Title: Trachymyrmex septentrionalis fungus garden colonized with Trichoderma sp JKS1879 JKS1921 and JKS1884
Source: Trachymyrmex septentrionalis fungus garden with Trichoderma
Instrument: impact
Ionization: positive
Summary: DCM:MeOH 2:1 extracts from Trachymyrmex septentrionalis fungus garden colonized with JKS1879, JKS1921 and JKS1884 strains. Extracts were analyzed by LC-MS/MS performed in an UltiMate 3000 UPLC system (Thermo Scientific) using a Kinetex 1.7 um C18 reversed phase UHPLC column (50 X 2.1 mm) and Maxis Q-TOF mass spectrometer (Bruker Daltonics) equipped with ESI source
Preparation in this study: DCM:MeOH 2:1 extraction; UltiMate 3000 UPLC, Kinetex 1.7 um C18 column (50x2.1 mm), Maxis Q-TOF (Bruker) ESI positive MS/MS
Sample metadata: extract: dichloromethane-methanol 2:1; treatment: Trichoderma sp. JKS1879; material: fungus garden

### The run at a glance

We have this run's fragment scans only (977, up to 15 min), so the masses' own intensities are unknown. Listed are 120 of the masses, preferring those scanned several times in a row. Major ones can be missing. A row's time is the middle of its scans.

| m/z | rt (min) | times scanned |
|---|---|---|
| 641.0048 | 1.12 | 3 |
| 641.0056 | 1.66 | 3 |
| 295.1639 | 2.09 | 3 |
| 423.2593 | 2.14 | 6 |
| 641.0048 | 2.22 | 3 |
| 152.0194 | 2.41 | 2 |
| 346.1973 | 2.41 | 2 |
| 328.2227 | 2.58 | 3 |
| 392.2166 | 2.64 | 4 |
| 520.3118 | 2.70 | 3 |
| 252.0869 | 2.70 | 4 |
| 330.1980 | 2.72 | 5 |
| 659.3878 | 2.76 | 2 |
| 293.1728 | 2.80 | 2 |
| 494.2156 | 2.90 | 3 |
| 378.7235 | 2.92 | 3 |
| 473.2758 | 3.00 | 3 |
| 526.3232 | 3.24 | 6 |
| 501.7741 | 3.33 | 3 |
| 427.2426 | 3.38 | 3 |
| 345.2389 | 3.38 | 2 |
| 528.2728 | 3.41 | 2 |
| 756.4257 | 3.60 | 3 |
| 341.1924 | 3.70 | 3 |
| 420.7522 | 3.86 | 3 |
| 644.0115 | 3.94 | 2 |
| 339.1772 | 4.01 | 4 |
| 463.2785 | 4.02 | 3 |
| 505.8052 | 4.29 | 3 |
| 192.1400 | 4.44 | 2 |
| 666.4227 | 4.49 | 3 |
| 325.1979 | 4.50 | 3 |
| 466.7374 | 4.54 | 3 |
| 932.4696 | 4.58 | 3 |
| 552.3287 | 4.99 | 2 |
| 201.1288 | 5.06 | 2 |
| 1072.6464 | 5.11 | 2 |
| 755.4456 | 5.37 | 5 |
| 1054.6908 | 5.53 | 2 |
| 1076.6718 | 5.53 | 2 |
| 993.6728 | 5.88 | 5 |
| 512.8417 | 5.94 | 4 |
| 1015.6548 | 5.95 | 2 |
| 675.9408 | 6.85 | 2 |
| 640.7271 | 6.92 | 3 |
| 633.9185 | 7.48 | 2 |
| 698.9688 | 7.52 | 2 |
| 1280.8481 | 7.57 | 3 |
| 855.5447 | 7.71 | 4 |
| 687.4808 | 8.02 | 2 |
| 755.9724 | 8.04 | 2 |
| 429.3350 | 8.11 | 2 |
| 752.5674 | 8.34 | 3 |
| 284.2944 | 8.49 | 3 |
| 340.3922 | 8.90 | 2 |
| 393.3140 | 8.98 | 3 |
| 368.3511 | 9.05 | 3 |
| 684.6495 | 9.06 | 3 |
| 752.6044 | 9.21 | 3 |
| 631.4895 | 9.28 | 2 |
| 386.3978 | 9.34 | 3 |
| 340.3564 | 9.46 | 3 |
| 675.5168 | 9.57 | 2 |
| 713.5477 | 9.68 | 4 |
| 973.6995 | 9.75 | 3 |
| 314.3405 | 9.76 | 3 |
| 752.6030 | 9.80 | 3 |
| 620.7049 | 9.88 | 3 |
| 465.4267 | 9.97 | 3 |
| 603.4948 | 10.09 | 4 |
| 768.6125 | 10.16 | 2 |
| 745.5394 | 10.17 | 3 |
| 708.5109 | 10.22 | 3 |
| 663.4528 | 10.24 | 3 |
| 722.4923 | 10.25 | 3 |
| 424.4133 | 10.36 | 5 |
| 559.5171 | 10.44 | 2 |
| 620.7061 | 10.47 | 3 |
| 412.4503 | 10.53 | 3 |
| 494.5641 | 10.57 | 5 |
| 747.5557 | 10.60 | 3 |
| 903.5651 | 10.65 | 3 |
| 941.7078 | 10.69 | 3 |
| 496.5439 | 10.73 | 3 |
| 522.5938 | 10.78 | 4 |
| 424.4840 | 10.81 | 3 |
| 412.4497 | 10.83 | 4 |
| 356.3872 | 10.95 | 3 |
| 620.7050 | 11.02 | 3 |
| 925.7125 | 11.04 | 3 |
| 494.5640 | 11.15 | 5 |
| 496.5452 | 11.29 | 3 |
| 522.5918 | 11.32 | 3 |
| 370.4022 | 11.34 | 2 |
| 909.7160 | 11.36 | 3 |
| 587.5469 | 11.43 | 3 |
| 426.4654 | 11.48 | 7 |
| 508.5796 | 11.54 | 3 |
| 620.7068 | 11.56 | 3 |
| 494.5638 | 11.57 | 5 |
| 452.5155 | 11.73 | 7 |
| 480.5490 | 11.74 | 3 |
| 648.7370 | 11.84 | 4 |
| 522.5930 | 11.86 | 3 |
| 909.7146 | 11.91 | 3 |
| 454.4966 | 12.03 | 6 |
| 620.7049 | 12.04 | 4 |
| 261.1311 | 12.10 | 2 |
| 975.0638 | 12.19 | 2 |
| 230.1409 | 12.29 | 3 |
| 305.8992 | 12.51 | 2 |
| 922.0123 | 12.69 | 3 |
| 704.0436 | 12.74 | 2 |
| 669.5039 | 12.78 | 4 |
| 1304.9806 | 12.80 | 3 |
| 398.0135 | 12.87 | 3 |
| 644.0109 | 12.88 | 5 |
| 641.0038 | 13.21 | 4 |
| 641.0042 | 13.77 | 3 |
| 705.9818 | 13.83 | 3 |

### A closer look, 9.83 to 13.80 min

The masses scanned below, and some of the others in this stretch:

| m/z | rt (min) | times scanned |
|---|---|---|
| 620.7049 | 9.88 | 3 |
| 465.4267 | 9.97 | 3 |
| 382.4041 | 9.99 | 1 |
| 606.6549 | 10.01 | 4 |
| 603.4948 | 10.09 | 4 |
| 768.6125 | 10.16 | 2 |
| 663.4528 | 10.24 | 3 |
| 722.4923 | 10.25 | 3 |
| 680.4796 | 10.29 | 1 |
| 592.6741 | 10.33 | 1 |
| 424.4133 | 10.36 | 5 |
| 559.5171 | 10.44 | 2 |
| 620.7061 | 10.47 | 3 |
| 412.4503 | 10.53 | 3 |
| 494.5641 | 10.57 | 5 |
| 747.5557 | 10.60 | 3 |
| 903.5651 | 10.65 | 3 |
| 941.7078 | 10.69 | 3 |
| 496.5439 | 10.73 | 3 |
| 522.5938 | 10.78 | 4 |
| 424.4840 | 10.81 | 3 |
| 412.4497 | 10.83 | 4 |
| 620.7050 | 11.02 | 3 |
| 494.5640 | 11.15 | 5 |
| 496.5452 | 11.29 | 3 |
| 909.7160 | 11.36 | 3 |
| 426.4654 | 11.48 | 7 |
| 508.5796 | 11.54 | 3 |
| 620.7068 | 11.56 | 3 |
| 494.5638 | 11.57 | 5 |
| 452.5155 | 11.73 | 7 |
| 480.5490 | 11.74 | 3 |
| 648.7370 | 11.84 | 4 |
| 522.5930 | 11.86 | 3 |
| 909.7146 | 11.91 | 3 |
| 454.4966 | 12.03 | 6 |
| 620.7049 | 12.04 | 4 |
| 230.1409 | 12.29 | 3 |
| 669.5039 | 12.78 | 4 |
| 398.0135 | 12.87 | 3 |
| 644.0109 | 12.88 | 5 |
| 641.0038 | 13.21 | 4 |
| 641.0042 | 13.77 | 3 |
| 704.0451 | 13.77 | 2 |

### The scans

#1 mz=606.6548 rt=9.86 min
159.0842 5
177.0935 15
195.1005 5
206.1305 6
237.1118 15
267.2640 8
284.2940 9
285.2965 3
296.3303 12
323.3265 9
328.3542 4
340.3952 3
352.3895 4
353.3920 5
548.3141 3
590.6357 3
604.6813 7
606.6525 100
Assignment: Likely siloxane background ion. This scan alone may not settle the call. Confidence 0.92.

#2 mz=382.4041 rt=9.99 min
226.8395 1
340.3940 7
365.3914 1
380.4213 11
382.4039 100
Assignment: Best ion formula, uncertain: C25H52NO+.

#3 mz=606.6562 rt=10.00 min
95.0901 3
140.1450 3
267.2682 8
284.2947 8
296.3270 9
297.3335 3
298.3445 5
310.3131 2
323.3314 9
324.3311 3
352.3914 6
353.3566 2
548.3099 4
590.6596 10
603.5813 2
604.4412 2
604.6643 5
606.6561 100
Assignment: Likely siloxane background ion. This scan alone may not settle the call. Confidence 0.93.

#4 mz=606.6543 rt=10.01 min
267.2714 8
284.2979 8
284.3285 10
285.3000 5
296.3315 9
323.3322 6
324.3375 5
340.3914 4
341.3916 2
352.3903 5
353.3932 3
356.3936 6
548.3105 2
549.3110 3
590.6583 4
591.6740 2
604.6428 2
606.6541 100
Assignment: Likely siloxane background ion. This scan alone may not settle the call. Confidence 0.93.

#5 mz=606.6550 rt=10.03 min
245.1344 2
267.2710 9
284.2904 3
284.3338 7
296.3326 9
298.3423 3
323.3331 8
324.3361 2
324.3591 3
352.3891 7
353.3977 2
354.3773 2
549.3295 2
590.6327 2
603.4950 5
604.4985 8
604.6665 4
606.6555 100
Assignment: Likely siloxane background ion. This scan alone may not settle the call. Confidence 0.93.

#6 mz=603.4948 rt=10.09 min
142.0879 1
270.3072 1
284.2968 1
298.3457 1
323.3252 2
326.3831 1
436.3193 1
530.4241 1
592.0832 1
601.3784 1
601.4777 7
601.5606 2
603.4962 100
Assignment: Best ion formula, uncertain: C38H67O5+. This scan alone may not settle the call.

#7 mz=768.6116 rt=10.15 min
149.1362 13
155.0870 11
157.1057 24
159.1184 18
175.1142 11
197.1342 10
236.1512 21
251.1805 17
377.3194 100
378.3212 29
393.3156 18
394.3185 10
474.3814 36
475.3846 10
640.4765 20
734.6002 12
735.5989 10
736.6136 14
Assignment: Best ion formula, uncertain: C48H82NO6+. This scan alone may not settle the call. Confidence 0.69.
Peak assignments: 155.0870 C12H11+; 159.1184 C12H15+; 197.1342 C15H17+; 236.1512 C10H22NO5+; 251.1805 C19H23+; 377.3194 C28H41+; 393.3156 C28H41O+; 394.3185 C20H44NO6+; 474.3814 C26H52NO6+; 640.4765 C40H64O6+•

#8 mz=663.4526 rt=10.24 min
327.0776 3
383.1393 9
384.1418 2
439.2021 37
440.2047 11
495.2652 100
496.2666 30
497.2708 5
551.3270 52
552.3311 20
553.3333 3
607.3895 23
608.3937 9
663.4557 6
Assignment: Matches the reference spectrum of Tris(2,4-di-tert-butylphenyl)phosphate. Formula C42H63O4P, ion [M+H]+, structure CC(C)(C)c1ccc(OP(=O)(Oc2ccc(C(C)(C)C)cc2C(C)(C)C)Oc2ccc(C(C)(C)C)cc2C(C)(C)C)c(C(C)(C)C)c1.
Peak assignments: 327.0776 C18H16O4P+; 495.2652 C30H40O4P+; 663.4557 precursor

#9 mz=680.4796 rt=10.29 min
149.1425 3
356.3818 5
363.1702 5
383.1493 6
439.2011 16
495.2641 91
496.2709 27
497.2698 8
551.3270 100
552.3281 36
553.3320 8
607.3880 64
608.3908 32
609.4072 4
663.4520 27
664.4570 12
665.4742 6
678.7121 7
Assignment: Appears at about the same time as scan 8, and together they fit one molecule, C42H63O4P, as [M+H]+ there and [M+NH4]+ here. So this ion is probably C42H67NO4P+.

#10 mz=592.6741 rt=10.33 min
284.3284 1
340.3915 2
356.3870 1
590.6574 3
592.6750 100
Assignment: Ion formula C41H86N+; adduct and structure open. This scan alone may not settle the call.

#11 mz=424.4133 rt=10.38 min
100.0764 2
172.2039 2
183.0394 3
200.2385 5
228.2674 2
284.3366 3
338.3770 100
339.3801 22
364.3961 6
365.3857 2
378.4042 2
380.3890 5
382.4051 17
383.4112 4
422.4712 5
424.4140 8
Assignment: Best ion formula, uncertain: C27H54NO2+. This scan alone may not settle the call.

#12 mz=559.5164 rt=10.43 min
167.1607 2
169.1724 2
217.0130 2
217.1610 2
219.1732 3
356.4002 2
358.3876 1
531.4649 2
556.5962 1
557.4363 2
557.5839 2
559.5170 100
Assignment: Ion formula C34H68N2NaO2+; adduct and structure open. Another ion of the same compound would help confirm this.

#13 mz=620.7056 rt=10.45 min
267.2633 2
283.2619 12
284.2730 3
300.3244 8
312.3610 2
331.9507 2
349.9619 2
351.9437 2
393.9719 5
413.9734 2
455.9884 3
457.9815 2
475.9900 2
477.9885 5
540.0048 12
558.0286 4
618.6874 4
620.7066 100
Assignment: Likely inorganic or metal-containing ion. This scan alone may not settle the call. Confidence 0.78.

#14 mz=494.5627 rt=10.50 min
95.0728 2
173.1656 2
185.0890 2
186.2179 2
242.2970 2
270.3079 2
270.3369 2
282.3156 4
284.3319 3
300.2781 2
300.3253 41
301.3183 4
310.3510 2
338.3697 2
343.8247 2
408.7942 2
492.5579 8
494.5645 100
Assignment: Best ion formula, uncertain: C34H72N+. This scan alone may not settle the call.

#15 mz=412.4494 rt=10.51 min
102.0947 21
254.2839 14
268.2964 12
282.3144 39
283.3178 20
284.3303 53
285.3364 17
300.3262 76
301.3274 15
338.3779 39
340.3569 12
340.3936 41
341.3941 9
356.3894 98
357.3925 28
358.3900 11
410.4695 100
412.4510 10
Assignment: Best ion formula, uncertain: C27H58NO+. This scan alone may not settle the call.

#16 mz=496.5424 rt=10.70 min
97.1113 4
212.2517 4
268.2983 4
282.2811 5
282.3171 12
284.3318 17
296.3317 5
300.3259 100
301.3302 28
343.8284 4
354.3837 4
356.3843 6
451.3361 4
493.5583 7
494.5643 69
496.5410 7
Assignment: Ion formula C33H70NO+; adduct and structure open. Confidence 1.00.
Peak assignments: 282.3171 C19H40N+; 284.3318 C19H42N+; 296.3317 C20H42N+; 300.3259 C19H42NO+

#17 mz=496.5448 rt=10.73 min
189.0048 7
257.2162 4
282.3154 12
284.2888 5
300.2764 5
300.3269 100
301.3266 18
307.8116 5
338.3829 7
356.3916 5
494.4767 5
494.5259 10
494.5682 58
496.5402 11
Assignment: Ion formula C33H70NO+; adduct and structure open. Confidence 1.00.
Peak assignments: 282.3154 C19H40N+; 300.3269 C19H42NO+; 356.3916 C23H50NO+

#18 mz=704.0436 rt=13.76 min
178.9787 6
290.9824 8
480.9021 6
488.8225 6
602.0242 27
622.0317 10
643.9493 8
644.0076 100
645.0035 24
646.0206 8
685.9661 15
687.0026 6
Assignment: Formula only (level 4): C19H21ClF3N3O20, [M+H]+.
Peak assignments: 178.9787 C5HF2O5+; 644.0076 C16H17ClF2N3O20+ loss of C3H5F; 645.0035 C18H17ClF3O20+ loss of CH5N3; 646.0206 C16H19ClF2N3O20+ loss of C3H3F

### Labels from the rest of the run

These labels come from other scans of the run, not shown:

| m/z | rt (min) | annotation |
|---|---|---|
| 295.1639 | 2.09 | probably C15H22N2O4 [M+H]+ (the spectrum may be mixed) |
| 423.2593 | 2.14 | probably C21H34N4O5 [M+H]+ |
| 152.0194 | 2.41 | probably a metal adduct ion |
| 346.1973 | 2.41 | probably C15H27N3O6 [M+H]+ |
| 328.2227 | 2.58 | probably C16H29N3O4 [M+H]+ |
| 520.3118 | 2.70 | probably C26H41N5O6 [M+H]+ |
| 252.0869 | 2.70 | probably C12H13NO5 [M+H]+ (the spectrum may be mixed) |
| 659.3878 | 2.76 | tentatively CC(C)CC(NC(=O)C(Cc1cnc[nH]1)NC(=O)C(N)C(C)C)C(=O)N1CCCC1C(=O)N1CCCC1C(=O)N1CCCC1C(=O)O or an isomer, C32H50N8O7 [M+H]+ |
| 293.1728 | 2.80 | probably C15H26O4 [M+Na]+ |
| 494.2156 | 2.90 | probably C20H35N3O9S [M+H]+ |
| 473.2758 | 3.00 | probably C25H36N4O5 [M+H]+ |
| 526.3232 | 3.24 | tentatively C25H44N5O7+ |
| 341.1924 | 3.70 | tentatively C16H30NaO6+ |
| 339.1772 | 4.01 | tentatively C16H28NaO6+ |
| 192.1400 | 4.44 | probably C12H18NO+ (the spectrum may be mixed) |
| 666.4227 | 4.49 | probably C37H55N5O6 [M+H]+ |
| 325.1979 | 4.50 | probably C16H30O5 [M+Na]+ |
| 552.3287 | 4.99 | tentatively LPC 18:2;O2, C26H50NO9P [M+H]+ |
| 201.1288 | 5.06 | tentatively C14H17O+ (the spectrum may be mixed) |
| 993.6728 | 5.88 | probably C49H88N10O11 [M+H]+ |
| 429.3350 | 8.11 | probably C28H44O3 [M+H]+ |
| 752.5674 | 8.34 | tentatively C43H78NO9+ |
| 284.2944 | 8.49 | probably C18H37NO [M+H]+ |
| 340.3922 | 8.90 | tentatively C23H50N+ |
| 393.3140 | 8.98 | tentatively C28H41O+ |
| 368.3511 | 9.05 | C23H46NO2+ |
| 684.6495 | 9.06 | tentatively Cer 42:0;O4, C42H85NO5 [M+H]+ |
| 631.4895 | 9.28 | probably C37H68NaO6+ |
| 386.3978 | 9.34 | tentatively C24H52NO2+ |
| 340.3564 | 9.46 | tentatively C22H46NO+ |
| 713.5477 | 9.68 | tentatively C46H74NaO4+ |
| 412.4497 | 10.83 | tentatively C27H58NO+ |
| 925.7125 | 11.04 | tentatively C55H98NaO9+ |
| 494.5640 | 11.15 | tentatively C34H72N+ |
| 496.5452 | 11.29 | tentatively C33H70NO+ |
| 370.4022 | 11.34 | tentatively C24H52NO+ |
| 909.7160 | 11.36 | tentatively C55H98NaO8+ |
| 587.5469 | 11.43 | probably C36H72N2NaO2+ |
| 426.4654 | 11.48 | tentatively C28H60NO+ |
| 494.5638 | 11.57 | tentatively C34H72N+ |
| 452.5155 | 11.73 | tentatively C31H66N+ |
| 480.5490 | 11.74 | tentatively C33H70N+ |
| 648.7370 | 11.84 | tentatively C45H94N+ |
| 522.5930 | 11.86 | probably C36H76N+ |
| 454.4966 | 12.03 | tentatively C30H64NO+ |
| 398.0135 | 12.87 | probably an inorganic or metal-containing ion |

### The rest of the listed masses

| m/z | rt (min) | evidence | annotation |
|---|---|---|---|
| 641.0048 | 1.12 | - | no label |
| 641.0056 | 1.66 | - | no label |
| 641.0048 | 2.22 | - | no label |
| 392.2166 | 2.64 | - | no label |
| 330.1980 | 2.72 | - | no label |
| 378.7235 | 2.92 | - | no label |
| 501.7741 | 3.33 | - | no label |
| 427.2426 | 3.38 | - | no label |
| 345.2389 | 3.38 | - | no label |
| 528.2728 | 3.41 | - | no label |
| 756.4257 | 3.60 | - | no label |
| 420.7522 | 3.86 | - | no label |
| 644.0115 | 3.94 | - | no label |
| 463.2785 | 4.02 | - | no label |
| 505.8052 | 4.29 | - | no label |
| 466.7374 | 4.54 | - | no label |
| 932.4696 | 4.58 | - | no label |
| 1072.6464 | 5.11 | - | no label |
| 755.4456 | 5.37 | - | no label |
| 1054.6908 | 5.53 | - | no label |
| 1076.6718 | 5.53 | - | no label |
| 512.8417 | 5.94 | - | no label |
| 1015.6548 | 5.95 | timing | probably [M+Na]+ of the molecule that gives 993.6728 (C49H88N10O11) |
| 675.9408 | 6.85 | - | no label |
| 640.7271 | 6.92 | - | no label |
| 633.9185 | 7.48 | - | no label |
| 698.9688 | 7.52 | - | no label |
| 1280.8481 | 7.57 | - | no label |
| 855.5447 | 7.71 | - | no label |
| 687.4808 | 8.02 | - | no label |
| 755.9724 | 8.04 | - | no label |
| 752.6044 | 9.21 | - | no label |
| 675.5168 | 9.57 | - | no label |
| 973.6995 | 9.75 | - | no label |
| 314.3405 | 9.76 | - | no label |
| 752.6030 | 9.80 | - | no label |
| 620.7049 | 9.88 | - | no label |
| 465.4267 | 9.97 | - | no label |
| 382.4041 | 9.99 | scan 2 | tentatively C25H52NO+ |
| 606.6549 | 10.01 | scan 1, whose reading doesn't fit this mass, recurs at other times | no label (perhaps background, or a peak's tail) |
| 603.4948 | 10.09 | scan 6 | tentatively C38H67O5+ |
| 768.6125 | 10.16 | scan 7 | tentatively C48H82NO6+ |
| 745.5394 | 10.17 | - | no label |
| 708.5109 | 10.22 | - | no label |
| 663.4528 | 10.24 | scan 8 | putatively Tris(2,4-di-tert-butylphenyl)phosphate, C42H63O4P [M+H]+, usually a lab contaminant |
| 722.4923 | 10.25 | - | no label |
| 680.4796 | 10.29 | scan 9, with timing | probably [M+NH4]+ of the molecule that gives 663.4528 (putatively Tris(2,4-di-tert-butylphenyl)phosphate), usually a lab contaminant |
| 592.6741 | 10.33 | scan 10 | probably C41H86N+ |
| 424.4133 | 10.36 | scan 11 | tentatively C27H54NO2+ |
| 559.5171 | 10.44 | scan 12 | probably C34H68N2NaO2+ |
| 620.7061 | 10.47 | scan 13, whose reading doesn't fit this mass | no label |
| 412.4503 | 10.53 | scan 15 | tentatively C27H58NO+ |
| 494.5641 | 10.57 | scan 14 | tentatively C34H72N+ |
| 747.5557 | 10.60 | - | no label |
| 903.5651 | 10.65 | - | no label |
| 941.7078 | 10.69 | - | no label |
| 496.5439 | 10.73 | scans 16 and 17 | C33H70NO+ |
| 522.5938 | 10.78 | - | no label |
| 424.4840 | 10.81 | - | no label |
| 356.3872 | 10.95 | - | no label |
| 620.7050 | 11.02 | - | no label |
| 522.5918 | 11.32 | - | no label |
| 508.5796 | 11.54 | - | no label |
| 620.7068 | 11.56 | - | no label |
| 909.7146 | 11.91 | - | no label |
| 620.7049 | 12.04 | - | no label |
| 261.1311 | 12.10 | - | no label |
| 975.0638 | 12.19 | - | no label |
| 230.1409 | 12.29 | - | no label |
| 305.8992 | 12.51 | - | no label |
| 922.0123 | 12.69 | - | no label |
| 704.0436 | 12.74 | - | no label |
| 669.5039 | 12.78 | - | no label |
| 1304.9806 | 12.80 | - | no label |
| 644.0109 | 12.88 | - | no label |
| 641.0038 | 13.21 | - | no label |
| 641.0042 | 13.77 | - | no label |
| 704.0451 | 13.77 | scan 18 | probably C19H21ClF3N3O20 [M+H]+ |
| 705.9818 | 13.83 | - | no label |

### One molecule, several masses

- At 5.88 min, 2 masses probably come from one molecule, C49H88N10O11: 993.6728 [M+H]+ and 1015.6548 [M+Na]+.
- At 10.24 min, 2 masses probably come from one molecule, putatively Tris(2,4-di-tert-butylphenyl)phosphate (C42H63O4P), usually a lab contaminant: 663.4528 [M+H]+ and 680.4796 [M+NH4]+.